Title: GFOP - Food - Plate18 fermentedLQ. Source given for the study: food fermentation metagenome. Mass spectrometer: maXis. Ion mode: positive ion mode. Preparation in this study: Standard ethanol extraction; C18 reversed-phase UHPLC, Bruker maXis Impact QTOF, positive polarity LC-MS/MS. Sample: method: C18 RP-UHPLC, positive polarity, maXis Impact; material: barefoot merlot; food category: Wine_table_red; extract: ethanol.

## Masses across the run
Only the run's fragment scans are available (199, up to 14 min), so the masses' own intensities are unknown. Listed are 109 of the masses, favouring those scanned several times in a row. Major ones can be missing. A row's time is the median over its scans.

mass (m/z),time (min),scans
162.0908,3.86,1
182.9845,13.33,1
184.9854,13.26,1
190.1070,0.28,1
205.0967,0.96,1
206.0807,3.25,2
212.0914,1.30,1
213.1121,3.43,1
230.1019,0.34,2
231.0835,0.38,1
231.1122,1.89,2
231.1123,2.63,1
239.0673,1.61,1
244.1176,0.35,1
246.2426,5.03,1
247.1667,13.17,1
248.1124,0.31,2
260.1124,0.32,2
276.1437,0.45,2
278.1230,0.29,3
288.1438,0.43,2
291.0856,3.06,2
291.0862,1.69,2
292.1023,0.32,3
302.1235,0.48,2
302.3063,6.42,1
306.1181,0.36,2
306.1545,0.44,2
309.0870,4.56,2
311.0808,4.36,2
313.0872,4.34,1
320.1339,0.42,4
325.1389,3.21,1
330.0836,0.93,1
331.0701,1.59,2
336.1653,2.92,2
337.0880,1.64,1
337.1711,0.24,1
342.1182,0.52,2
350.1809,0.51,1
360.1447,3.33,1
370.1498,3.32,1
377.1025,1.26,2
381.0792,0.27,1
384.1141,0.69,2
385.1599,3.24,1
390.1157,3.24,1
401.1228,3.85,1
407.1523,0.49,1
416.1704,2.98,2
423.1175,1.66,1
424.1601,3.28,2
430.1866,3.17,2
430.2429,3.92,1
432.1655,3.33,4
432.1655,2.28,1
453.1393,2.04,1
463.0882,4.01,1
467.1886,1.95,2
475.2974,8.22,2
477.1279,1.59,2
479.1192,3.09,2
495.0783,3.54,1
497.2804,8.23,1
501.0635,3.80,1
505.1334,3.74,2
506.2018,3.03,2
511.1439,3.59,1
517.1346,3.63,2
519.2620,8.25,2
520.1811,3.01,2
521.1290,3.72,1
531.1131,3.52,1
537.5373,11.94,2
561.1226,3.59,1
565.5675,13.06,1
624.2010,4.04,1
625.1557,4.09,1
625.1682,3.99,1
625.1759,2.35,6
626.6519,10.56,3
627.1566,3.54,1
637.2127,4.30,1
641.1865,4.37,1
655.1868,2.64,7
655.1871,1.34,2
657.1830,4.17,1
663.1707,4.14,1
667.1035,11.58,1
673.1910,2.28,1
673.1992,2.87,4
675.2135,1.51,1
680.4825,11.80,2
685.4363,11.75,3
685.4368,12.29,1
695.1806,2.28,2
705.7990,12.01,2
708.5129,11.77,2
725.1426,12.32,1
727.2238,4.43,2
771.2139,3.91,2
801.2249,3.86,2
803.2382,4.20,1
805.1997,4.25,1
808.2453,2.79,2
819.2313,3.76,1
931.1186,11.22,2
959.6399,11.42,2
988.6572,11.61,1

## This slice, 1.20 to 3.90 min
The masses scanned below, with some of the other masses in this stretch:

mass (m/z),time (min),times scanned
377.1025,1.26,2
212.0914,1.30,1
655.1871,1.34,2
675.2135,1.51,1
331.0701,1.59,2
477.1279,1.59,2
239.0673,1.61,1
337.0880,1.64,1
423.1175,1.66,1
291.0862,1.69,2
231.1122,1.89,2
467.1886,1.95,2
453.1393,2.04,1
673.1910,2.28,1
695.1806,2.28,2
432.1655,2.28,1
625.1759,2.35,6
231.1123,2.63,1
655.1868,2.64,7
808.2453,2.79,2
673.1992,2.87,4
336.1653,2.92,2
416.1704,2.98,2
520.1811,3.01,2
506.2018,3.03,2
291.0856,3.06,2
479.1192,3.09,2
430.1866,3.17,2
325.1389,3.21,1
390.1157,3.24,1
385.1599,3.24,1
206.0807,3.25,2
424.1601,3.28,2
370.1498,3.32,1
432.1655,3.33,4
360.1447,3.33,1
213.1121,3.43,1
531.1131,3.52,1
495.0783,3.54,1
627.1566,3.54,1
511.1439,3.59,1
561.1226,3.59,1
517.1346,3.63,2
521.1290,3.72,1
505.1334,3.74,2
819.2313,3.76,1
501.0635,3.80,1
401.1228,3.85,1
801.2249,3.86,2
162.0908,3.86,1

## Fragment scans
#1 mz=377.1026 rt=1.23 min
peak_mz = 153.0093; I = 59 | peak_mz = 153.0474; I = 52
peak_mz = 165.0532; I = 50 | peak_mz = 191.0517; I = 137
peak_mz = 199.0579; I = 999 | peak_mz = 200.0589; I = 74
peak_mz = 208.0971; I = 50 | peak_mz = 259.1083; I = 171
No confident formula. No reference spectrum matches.

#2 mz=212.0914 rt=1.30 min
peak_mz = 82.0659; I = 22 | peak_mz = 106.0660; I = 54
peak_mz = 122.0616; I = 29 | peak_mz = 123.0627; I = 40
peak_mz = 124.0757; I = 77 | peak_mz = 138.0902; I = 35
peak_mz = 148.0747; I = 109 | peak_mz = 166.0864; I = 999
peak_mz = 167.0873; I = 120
Ion C10H14NO4+, likely [M+H]+ of C10H13NO4; structure open.
Peak formulas, by exact mass: 124.0757 C7H10NO+ loss of C3H4O3 | 148.0747 C9H10NO+ loss of CH2O2 + H2O | 166.0864 C9H12NO2+ loss of CH2O2

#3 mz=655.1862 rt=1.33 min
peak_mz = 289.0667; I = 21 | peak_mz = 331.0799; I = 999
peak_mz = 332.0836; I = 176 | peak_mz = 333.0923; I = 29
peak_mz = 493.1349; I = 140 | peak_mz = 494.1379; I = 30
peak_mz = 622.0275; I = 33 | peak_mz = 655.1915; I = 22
The ion is C29H35O17+.
Peak formulas, by exact mass: 331.0799 C17H15O7+ | 493.1349 C23H25O12+ loss of C6H10O5 | 655.1915 C29H35O17+ precursor

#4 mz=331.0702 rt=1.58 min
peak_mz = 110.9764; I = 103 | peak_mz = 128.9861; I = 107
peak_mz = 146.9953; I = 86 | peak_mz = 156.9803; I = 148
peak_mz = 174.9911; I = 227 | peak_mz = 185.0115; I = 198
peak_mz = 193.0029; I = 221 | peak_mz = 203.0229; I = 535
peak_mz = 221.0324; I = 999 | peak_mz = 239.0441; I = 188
Probably not a sample metabolite as such: calcium adduct ion, CaC12H19O8+.

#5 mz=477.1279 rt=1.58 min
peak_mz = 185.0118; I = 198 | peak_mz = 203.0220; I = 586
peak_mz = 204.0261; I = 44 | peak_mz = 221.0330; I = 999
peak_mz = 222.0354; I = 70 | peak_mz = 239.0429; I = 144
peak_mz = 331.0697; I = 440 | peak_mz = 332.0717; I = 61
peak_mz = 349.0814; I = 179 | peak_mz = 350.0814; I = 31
Likely metal adduct ion.

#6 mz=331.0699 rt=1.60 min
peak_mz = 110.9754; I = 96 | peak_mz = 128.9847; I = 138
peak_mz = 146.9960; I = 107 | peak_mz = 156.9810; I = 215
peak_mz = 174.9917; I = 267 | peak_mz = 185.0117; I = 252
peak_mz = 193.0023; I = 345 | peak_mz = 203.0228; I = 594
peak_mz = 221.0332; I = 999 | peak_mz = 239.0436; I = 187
Probably not a sample metabolite as such: calcium adduct ion, CaC12H19O8+.

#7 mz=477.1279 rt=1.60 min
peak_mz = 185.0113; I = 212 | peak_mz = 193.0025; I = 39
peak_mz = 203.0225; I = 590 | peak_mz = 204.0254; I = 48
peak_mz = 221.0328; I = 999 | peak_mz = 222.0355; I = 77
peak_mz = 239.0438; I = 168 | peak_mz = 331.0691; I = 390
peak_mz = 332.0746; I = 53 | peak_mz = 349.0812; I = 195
Likely metal adduct ion.

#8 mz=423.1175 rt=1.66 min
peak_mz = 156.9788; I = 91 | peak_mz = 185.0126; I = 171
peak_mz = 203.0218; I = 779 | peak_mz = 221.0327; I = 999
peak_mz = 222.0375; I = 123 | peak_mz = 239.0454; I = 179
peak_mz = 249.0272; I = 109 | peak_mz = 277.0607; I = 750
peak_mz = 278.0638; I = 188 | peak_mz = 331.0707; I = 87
Neutral losses: C6H10O4 to 277.0607. Tentative formulas, best first: C14H23N4O9S+, score 0.08. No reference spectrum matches.

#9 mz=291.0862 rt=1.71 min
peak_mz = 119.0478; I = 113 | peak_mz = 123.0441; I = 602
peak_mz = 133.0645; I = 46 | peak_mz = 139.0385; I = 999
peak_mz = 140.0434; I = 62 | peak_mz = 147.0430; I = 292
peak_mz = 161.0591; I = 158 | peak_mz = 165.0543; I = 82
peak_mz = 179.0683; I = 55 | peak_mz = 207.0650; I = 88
[M+H]+ of epicatechin (C15H14O6); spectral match. Oc1cc(O)c2c(c1)OC(c1ccc(O)c(O)c1)C(O)C2 The spectrum does not separate it from 3`,4,4`,5,7-Pentahydroxyflavan (Oc1cc(O)c2c(c1)OC(c1ccc(O)c(O)c1)CC2O).
Peak formulas, by exact mass: 123.0441 C7H7O2+ loss of C8H8O4 | 133.0645 C9H9O+ loss of C6H6O5 | 139.0385 C7H7O3+ loss of C8H8O3 | 147.0430 C9H7O2+ loss of C6H8O4 | 161.0591 C10H9O2+ loss of C5H6O4 | 165.0543 C9H9O3+ loss of C6H6O3 | 207.0650 C11H11O4+ loss of C4H4O2

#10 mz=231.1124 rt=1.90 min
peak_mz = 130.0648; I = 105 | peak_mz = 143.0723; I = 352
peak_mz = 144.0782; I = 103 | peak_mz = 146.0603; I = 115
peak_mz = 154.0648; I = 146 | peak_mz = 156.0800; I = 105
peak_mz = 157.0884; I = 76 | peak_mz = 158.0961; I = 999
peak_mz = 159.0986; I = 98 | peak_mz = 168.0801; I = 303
C13H14N2O2, seen as [M+H]+. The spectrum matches Tetrahydroharman-3-carboxylic acid, CC1NC(C(=O)O)Cc2c1[nH]c1ccccc21 (MSI level 2).
Peak formulas, by exact mass: 130.0648 C9H8N+ indolylmethyl (quinolinium) | 143.0723 C10H9N+• | 146.0603 C9H8NO+ loss of C4H7NO | 154.0648 C11H8N+ loss of C2H7NO2 | 156.0800 C11H10N+ loss of C2H5NO2 | 158.0961 C11H12N+ loss of C2H3NO2 | 168.0801 C12H10N+ loss of CH5NO2

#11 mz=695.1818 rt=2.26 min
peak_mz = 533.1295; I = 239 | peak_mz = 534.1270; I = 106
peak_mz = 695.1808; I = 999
Best ion formula, uncertain: C29H36NaO18+. A better scan would help confirm this.

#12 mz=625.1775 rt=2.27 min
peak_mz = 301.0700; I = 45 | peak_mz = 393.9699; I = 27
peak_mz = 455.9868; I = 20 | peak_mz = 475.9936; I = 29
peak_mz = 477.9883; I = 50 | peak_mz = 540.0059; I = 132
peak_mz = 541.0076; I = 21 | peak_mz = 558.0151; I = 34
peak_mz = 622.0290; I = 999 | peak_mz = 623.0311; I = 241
The ion is C28H33O16+. Much of the strong signal is not assigned to this ion.

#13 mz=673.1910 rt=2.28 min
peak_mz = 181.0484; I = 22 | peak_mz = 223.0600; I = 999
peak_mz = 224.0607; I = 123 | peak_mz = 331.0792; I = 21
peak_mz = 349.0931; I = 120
Tentative formulas, best first: C36H33O13+, score 0.41. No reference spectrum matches.

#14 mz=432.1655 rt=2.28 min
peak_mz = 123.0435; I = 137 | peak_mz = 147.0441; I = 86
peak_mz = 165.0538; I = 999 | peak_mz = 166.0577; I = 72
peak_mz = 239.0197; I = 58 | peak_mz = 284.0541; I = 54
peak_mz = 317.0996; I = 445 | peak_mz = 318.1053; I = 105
Best ion formula, uncertain: C22H26NO8+.
Peak formulas, by exact mass: 123.0435 C7H7O2+ | 147.0441 C9H7O2+ | 165.0538 C9H9O3+ | 239.0197 C10H7O7+ loss of C12H19NO | 284.0541 C15H10NO5+ loss of C7H16O3 | 317.0996 C17H17O6+ loss of C5H9NO2

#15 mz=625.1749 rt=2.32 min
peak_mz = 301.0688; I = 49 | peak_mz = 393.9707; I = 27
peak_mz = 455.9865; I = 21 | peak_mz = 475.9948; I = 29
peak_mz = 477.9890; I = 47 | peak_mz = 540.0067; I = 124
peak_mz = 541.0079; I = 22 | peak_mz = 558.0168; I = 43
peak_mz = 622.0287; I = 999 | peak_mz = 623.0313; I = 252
The ion is C28H33O16+. Much of the strong signal is not assigned to this ion.

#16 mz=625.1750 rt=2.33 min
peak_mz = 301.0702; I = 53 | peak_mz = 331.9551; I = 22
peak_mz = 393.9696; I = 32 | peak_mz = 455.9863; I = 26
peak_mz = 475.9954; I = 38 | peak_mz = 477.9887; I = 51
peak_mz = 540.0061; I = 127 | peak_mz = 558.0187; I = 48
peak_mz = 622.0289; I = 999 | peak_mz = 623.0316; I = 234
The ion is C28H33O16+. Much of the strong signal is not assigned to this ion.

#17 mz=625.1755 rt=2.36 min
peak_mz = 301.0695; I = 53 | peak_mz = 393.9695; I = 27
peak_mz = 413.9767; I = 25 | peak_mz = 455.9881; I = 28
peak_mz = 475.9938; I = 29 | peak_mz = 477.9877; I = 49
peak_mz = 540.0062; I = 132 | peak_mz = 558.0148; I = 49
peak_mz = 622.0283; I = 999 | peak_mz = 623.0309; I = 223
The ion is C28H33O16+. Much of the strong signal is not assigned to this ion.

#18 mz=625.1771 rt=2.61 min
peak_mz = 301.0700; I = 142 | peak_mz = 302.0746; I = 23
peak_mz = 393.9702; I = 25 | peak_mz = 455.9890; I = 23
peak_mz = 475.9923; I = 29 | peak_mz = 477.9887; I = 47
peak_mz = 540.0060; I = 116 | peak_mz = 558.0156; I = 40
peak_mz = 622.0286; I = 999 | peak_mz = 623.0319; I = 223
The ion is C28H33O16+. Much of the strong signal is not assigned to this ion.

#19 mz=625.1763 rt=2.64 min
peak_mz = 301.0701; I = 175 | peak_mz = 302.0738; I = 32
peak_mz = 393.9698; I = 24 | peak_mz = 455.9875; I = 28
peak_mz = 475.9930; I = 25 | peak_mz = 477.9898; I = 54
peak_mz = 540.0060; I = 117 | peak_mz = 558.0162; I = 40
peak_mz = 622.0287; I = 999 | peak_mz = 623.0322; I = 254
The ion is C28H33O16+. Much of the strong signal is not assigned to this ion.

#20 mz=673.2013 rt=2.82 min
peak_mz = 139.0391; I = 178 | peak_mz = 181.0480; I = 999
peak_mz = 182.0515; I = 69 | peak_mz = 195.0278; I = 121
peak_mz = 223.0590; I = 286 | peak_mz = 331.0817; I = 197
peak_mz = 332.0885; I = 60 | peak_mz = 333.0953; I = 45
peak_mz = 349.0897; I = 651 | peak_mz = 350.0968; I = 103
The ion is C29H37O18+.
Peak formulas, by exact mass: 139.0391 C7H7O3+ | 195.0278 C9H7O5+ | 223.0590 C11H11O5+ | 331.0817 C17H15O7+ | 333.0953 C17H17O7+ | 349.0897 C17H17O8+

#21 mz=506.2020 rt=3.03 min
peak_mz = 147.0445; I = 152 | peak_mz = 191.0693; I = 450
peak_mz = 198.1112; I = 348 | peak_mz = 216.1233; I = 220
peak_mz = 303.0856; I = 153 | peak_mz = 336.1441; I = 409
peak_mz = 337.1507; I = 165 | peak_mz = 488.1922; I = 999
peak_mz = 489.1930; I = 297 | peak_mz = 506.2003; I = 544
Ion C25H32NO10+, likely [M+H]+ of C25H31NO10; structure open.
Peak formulas, by exact mass: 147.0445 C9H7O2+ | 191.0693 C11H11O3+ | 198.1112 C10H16NO3+ | 216.1233 C10H18NO4+ | 303.0856 C16H15O6+ | 336.1441 C17H22NO6+ loss of C8H10O4 | 488.1922 C25H30NO9+ loss of H2O | 506.2003 C25H32NO10+ precursor

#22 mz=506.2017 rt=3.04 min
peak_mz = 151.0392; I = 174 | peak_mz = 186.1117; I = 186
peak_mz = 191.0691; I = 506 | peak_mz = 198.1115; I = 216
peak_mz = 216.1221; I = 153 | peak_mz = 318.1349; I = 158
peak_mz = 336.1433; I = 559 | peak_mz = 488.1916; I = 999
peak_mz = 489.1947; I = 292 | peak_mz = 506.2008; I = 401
Ion C25H32NO10+, likely [M+H]+ of C25H31NO10; structure open.
Peak formulas, by exact mass: 151.0392 C8H7O3+ | 186.1117 C9H16NO3+ | 191.0691 C11H11O3+ | 198.1115 C10H16NO3+ | 216.1221 C10H18NO4+ | 318.1349 C17H20NO5+ loss of C8H12O5 | 336.1433 C17H22NO6+ loss of C8H10O4 | 488.1916 C25H30NO9+ loss of H2O | 506.2008 C25H32NO10+ precursor

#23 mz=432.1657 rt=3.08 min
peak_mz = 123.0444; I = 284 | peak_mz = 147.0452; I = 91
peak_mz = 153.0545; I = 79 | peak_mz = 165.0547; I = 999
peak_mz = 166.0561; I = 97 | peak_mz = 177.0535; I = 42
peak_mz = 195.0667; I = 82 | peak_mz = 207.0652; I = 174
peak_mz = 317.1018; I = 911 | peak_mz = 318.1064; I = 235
Best ion formula, uncertain: C22H26NO8+.
Peak formulas, by exact mass: 123.0444 C7H7O2+ | 153.0545 C8H9O3+ | 165.0547 C9H9O3+ | 177.0535 C10H9O3+ | 207.0652 C11H11O4+ | 317.1018 C17H17O6+ loss of C5H9NO2

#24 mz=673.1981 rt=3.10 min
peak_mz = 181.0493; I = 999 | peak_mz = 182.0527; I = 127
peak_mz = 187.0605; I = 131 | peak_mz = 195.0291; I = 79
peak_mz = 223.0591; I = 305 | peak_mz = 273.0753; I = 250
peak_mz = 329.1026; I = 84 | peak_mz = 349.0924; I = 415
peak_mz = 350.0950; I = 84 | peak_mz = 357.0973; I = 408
Best ion formula, uncertain: C29H37O18+.
Peak formulas, by exact mass: 181.0493 C9H9O4+ | 187.0605 C8H11O5+ | 195.0291 C9H7O5+ | 223.0591 C11H11O5+ | 273.0753 C15H13O5+ | 329.1026 C18H17O6+ | 349.0924 C17H17O8+ | 357.0973 C19H17O7+

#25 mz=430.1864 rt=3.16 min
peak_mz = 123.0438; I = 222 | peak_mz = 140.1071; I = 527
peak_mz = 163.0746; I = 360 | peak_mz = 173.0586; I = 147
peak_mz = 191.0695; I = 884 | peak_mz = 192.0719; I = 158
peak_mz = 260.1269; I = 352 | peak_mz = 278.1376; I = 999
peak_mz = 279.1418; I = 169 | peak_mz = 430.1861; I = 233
Ion C23H28NO7+, likely [M+H]+ of C23H27NO7; structure open.
Peak formulas, by exact mass: 123.0438 C7H7O2+ | 140.1071 C8H14NO+ | 163.0746 C10H11O2+ | 173.0586 C11H9O2+ | 191.0695 C11H11O3+ | 260.1269 C15H18NO3+ loss of C8H10O4 | 278.1376 C15H20NO4+ loss of C8H8O3 | 430.1861 C23H28NO7+ precursor

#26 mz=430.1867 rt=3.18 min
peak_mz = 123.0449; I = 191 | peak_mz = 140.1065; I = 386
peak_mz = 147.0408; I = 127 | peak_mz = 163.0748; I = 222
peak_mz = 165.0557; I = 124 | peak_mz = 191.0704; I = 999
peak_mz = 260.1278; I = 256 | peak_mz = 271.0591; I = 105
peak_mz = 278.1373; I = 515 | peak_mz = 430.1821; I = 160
Ion C23H28NO7+, likely [M+H]+ of C23H27NO7; structure open.
Peak formulas, by exact mass: 140.1065 C8H14NO+ | 163.0748 C10H11O2+ | 191.0704 C11H11O3+ | 260.1278 C15H18NO3+ loss of C8H10O4 | 271.0591 C15H11O5+ loss of C8H17NO2 | 278.1373 C15H20NO4+ loss of C8H8O3 | 430.1821 C23H28NO7+ precursor

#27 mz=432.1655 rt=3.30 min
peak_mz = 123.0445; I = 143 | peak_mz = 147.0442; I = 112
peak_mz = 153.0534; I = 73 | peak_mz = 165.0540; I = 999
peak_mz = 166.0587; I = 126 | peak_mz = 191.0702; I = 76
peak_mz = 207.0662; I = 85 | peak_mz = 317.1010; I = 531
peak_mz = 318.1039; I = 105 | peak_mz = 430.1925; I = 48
Best ion formula, uncertain: C22H26NO8+.
Peak formulas, by exact mass: 123.0445 C7H7O2+ | 147.0442 C9H7O2+ | 153.0534 C8H9O3+ | 165.0540 C9H9O3+ | 191.0702 C11H11O3+ | 317.1010 C17H17O6+ loss of C5H9NO2

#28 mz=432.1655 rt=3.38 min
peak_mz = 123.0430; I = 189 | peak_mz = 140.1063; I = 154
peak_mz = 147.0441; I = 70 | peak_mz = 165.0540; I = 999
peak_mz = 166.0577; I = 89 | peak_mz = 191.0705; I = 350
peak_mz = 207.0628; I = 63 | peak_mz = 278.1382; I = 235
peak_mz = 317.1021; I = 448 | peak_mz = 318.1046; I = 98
Best ion formula, uncertain: C22H26NO8+.
Peak formulas, by exact mass: 123.0430 C7H7O2+ | 140.1063 C8H14NO+ | 147.0441 C9H7O2+ | 165.0540 C9H9O3+ | 191.0705 C11H11O3+ | 278.1382 C15H20NO4+ loss of C7H6O4 | 317.1021 C17H17O6+ loss of C5H9NO2

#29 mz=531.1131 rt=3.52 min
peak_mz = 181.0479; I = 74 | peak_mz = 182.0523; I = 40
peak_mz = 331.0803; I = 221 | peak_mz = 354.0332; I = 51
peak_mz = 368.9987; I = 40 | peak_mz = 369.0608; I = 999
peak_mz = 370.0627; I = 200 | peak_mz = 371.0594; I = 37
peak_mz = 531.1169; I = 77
Neutral losses: C6H10O5 to 369.0608. No confident formula. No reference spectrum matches.

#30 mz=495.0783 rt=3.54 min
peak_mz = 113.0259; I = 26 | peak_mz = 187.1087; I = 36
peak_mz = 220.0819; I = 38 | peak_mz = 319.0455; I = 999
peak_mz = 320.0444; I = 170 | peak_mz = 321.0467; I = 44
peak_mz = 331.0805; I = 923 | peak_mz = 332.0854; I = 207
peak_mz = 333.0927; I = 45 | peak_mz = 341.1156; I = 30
[M+H]+ of C21H18O14; a weak lead is Myricetin 3-glucuronide, O=C(O)C1OC(Oc2c(-c3cc(O)c(O)c(O)c3)oc3cc(O)cc(O)c3c2=O)C(O)C(O)C1O or something close to it.
Possible structures for C21H18O14 [M+H]+ (probability): Myricetin 3-glucuronide, O=C(O)C1OC(Oc2c(-c3cc(O)c(O)c(O)c3)oc3cc(O)cc(O)c3c2=O)C(O)C(O)C1O 13% | other 87%
Peak formulas, by exact mass: 319.0455 C15H11O8+ loss of C6H8O6 | 331.0805 C17H15O7+ loss of C4H4O7

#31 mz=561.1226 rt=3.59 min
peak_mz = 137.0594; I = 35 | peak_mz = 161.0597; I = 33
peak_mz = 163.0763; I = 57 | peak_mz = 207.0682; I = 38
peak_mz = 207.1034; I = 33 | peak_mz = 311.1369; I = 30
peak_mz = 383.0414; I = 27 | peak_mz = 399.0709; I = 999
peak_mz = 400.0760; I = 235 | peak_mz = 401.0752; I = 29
Ion C26H25O14+, likely [M+H]+ of C26H24O14; structure open.
Possible structures for C26H24O14 [M+H]+ (probability): COc1cc(-c2oc3cc(=O)cc4oc(O)c(C=O)c(c2OC2OC(CO)C(O)C(O)C2O)c43)cc(OC)c1O 43% | COc1cc(-c2oc3cc(=O)cc4oc(C(=O)O)cc(c2OC2OC(CO)C(O)C(O)C2O)c43)cc(OC)c1O 14% | other 43%
Peak formulas, by exact mass: 399.0709 C20H15O9+ loss of C6H10O5

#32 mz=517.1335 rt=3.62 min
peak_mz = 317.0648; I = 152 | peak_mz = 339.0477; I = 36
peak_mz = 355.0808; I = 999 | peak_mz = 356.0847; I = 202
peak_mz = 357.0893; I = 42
Best ion formula, uncertain: C25H25O12+.
Possible structures for C25H25O12 [M]+ (probability): COc1cc(-c2[o+]c3cc(O)cc4c3c(c2OC2OC(CO)C(O)C(O)C2O)C=CO4)cc(OC)c1O 40% | other 60%
Peak formulas, by exact mass: 317.0648 C16H13O7+ | 355.0808 C19H15O7+ loss of C6H10O5

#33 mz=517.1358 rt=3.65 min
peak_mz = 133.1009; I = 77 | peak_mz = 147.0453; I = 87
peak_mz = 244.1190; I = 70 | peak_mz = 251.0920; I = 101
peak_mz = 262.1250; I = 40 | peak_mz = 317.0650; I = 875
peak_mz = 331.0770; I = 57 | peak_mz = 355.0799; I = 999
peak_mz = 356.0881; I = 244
Best ion formula, uncertain: C25H25O12+.
Possible structures for C25H25O12 [M]+ (probability): COc1cc(-c2[o+]c3cc(O)cc4c3c(c2OC2OC(CO)C(O)C(O)C2O)C=CO4)cc(OC)c1O 40% | other 60%
Peak formulas, by exact mass: 133.1009 C10H13+ | 251.0920 C13H15O5+ | 317.0650 C16H13O7+ | 355.0799 C19H15O7+ loss of C6H10O5 | 356.0881 C19H16O7+•

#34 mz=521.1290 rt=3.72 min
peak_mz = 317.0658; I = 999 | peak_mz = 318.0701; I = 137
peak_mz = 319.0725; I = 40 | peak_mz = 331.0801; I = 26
Ion C24H25O13+, likely [M+H]+ of C24H24O13; structure open.
Peak formulas, by exact mass: 317.0658 C16H13O7+

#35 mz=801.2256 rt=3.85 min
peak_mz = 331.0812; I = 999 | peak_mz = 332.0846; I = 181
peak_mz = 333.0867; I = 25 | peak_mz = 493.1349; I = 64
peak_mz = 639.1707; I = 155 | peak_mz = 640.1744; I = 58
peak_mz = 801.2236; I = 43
Ion C38H41O19+, likely [M]+ of C38H41O19; structure open. Class: Flavonoids.
Possible structures for C38H41O19 [M]+ (probability): COc1cc(-c2[o+]c3cc(O)cc(OC4OC(CO)C(O)C(O)C4O)c3cc2OC2OC(COC(=O)C=Cc3ccc(O)cc3)C(O)C(O)C2O)cc(OC)c1O 17% | COc1cc(-c2[o+]c3cc(O)cc(OC4OC(COC(=O)C=Cc5ccc(O)cc5)C(O)C(O)C4O)c3cc2OC2OC(CO)C(O)C(O)C2O)cc(OC)c1O 10% | other 73%
Peak formulas, by exact mass: 331.0812 C17H15O7+ | 493.1349 C23H25O12+ | 639.1707 C32H31O14+ loss of C6H10O5 | 801.2236 C38H41O19+ precursor

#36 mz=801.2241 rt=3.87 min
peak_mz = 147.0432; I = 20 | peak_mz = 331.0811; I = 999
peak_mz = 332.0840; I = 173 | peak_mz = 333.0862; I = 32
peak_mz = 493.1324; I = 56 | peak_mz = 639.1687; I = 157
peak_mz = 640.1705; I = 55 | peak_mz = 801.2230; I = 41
Ion C38H41O19+, likely [M]+ of C38H41O19; structure open.
Possible structures for C38H41O19 [M]+ (probability): COc1cc(-c2[o+]c3cc(O)cc(OC4OC(CO)C(O)C(O)C4O)c3cc2OC2OC(COC(=O)C=Cc3ccc(O)cc3)C(O)C(O)C2O)cc(OC)c1O 17% | COc1cc(-c2[o+]c3cc(O)cc(OC4OC(COC(=O)C=Cc5ccc(O)cc5)C(O)C(O)C4O)c3cc2OC2OC(CO)C(O)C(O)C2O)cc(OC)c1O 10% | other 73%
Peak formulas, by exact mass: 331.0811 C17H15O7+ | 493.1324 C23H25O12+ | 639.1687 C32H31O14+ loss of C6H10O5 | 801.2230 C38H41O19+ precursor

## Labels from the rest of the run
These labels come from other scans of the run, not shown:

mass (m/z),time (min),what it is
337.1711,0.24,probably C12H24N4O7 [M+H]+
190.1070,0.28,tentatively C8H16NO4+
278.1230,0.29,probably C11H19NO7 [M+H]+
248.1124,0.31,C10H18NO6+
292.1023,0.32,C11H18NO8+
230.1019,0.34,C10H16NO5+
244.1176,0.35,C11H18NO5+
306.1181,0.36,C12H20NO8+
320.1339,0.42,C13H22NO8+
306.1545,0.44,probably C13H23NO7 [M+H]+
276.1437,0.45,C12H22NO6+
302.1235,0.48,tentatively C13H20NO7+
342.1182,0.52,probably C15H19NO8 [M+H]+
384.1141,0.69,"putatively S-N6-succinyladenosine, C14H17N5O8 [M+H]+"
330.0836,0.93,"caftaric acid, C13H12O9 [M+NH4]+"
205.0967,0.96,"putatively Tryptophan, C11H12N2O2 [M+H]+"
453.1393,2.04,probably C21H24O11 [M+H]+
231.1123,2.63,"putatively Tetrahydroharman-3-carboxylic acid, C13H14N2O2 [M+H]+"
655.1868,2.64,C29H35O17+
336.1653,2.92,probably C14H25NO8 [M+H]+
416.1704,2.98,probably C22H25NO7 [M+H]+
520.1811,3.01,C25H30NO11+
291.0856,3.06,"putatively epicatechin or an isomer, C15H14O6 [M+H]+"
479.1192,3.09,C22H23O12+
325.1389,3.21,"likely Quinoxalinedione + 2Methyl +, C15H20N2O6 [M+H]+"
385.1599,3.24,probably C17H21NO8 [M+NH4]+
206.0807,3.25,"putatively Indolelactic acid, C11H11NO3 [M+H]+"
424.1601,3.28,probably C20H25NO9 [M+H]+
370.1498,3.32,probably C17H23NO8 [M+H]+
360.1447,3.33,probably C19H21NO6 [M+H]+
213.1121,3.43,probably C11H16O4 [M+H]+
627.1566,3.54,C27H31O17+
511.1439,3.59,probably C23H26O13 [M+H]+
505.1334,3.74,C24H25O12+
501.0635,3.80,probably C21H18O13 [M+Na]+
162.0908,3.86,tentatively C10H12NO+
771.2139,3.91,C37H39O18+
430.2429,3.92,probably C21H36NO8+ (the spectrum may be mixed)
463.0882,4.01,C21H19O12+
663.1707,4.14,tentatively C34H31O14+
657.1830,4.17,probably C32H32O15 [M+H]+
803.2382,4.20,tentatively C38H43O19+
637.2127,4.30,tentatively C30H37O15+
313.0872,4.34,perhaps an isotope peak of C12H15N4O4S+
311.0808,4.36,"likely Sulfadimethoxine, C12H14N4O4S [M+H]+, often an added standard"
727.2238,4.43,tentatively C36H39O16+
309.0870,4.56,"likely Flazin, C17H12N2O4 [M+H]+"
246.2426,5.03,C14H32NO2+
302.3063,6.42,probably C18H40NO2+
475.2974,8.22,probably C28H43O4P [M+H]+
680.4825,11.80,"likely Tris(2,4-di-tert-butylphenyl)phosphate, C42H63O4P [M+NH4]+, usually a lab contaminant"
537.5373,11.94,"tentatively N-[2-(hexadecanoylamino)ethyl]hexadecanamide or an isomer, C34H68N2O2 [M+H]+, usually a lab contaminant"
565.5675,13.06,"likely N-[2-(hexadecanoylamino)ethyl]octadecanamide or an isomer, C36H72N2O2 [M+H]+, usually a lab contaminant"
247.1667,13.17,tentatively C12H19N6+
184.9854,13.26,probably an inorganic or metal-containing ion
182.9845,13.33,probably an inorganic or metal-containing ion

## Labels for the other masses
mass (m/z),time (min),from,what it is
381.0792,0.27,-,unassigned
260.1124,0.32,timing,probably [M+H-H2O]+ of the molecule that gives 278.1230 (C11H19NO7)
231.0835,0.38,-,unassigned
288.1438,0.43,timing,probably [M+H-H2O]+ of the molecule that gives 306.1545 (C13H23NO7)
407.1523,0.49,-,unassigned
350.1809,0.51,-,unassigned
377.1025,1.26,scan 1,unassigned
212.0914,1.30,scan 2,probably C10H13NO4 [M+H]+
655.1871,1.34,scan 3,C29H35O17+
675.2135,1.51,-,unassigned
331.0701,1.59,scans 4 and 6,probably a calcium adduct ion
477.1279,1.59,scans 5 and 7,probably a metal adduct ion
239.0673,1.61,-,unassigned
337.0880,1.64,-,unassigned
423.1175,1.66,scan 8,unassigned
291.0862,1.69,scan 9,"putatively epicatechin or an isomer, C15H14O6 [M+H]+"
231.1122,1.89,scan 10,"putatively Tetrahydroharman-3-carboxylic acid, C13H14N2O2 [M+H]+"
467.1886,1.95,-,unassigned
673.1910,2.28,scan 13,unassigned
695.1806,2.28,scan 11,tentatively C29H36NaO18+
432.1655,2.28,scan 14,tentatively C22H26NO8+
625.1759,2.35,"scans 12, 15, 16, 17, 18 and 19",probably C28H33O16+ (the spectrum may be mixed)
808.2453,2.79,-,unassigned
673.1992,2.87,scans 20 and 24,C29H37O18+
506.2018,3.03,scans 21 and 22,probably C25H31NO10 [M+H]+
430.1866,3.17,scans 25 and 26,probably C23H27NO7 [M+H]+
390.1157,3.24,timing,probably [M+Na]+ of the molecule that gives 385.1599 (C17H21NO8)
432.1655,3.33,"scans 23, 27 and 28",tentatively C22H26NO8+
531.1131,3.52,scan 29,unassigned
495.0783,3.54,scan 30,"tentatively Myricetin 3-glucuronide or an isomer, C21H18O14 [M+H]+"
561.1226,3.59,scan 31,probably C26H24O14 [M+H]+
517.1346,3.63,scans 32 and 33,tentatively C25H25O12+
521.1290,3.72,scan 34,probably C24H24O13 [M+H]+
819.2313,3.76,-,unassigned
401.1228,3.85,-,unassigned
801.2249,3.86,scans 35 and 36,probably C38H41O19 [M]+
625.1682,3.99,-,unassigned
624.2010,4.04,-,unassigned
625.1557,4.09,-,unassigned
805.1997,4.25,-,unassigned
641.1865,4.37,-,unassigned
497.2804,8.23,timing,probably [M+Na]+ of the molecule that gives 475.2974 (C28H43O4P)
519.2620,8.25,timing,probably [M+2Na-H]+ of the molecule that gives 475.2974 (C28H43O4P)
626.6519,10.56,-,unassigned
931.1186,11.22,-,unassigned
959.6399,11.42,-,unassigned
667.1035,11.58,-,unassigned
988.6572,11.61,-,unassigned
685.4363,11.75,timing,"probably [M+Na]+ of the molecule that gives 680.4825 (likely Tris(2,4-di-tert-butylphenyl)phosphate), usually a lab contaminant"
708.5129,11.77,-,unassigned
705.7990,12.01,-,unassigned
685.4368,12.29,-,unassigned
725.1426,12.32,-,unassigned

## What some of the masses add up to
- At 0.29 min, 2 masses probably come from one molecule, C11H19NO7: 278.1230 [M+H]+ and 260.1124 [M+H-H2O]+.
- At 0.44 min, 2 masses probably come from one molecule, C13H23NO7: 306.1545 [M+H]+ and 288.1438 [M+H-H2O]+.
- At 3.24 min, 2 masses probably come from one molecule, C17H21NO8: 385.1599 [M+NH4]+ and 390.1157 [M+Na]+.
- At 8.22 min, 3 masses probably come from one molecule, C28H43O4P: 475.2974 [M+H]+, 497.2804 [M+Na]+ and 519.2620 [M+2Na-H]+.
- At 11.80 min, 2 masses probably come from one molecule, likely Tris(2,4-di-tert-butylphenyl)phosphate (C42H63O4P), usually a lab contaminant: 680.4825 [M+NH4]+ and 685.4363 [M+Na]+.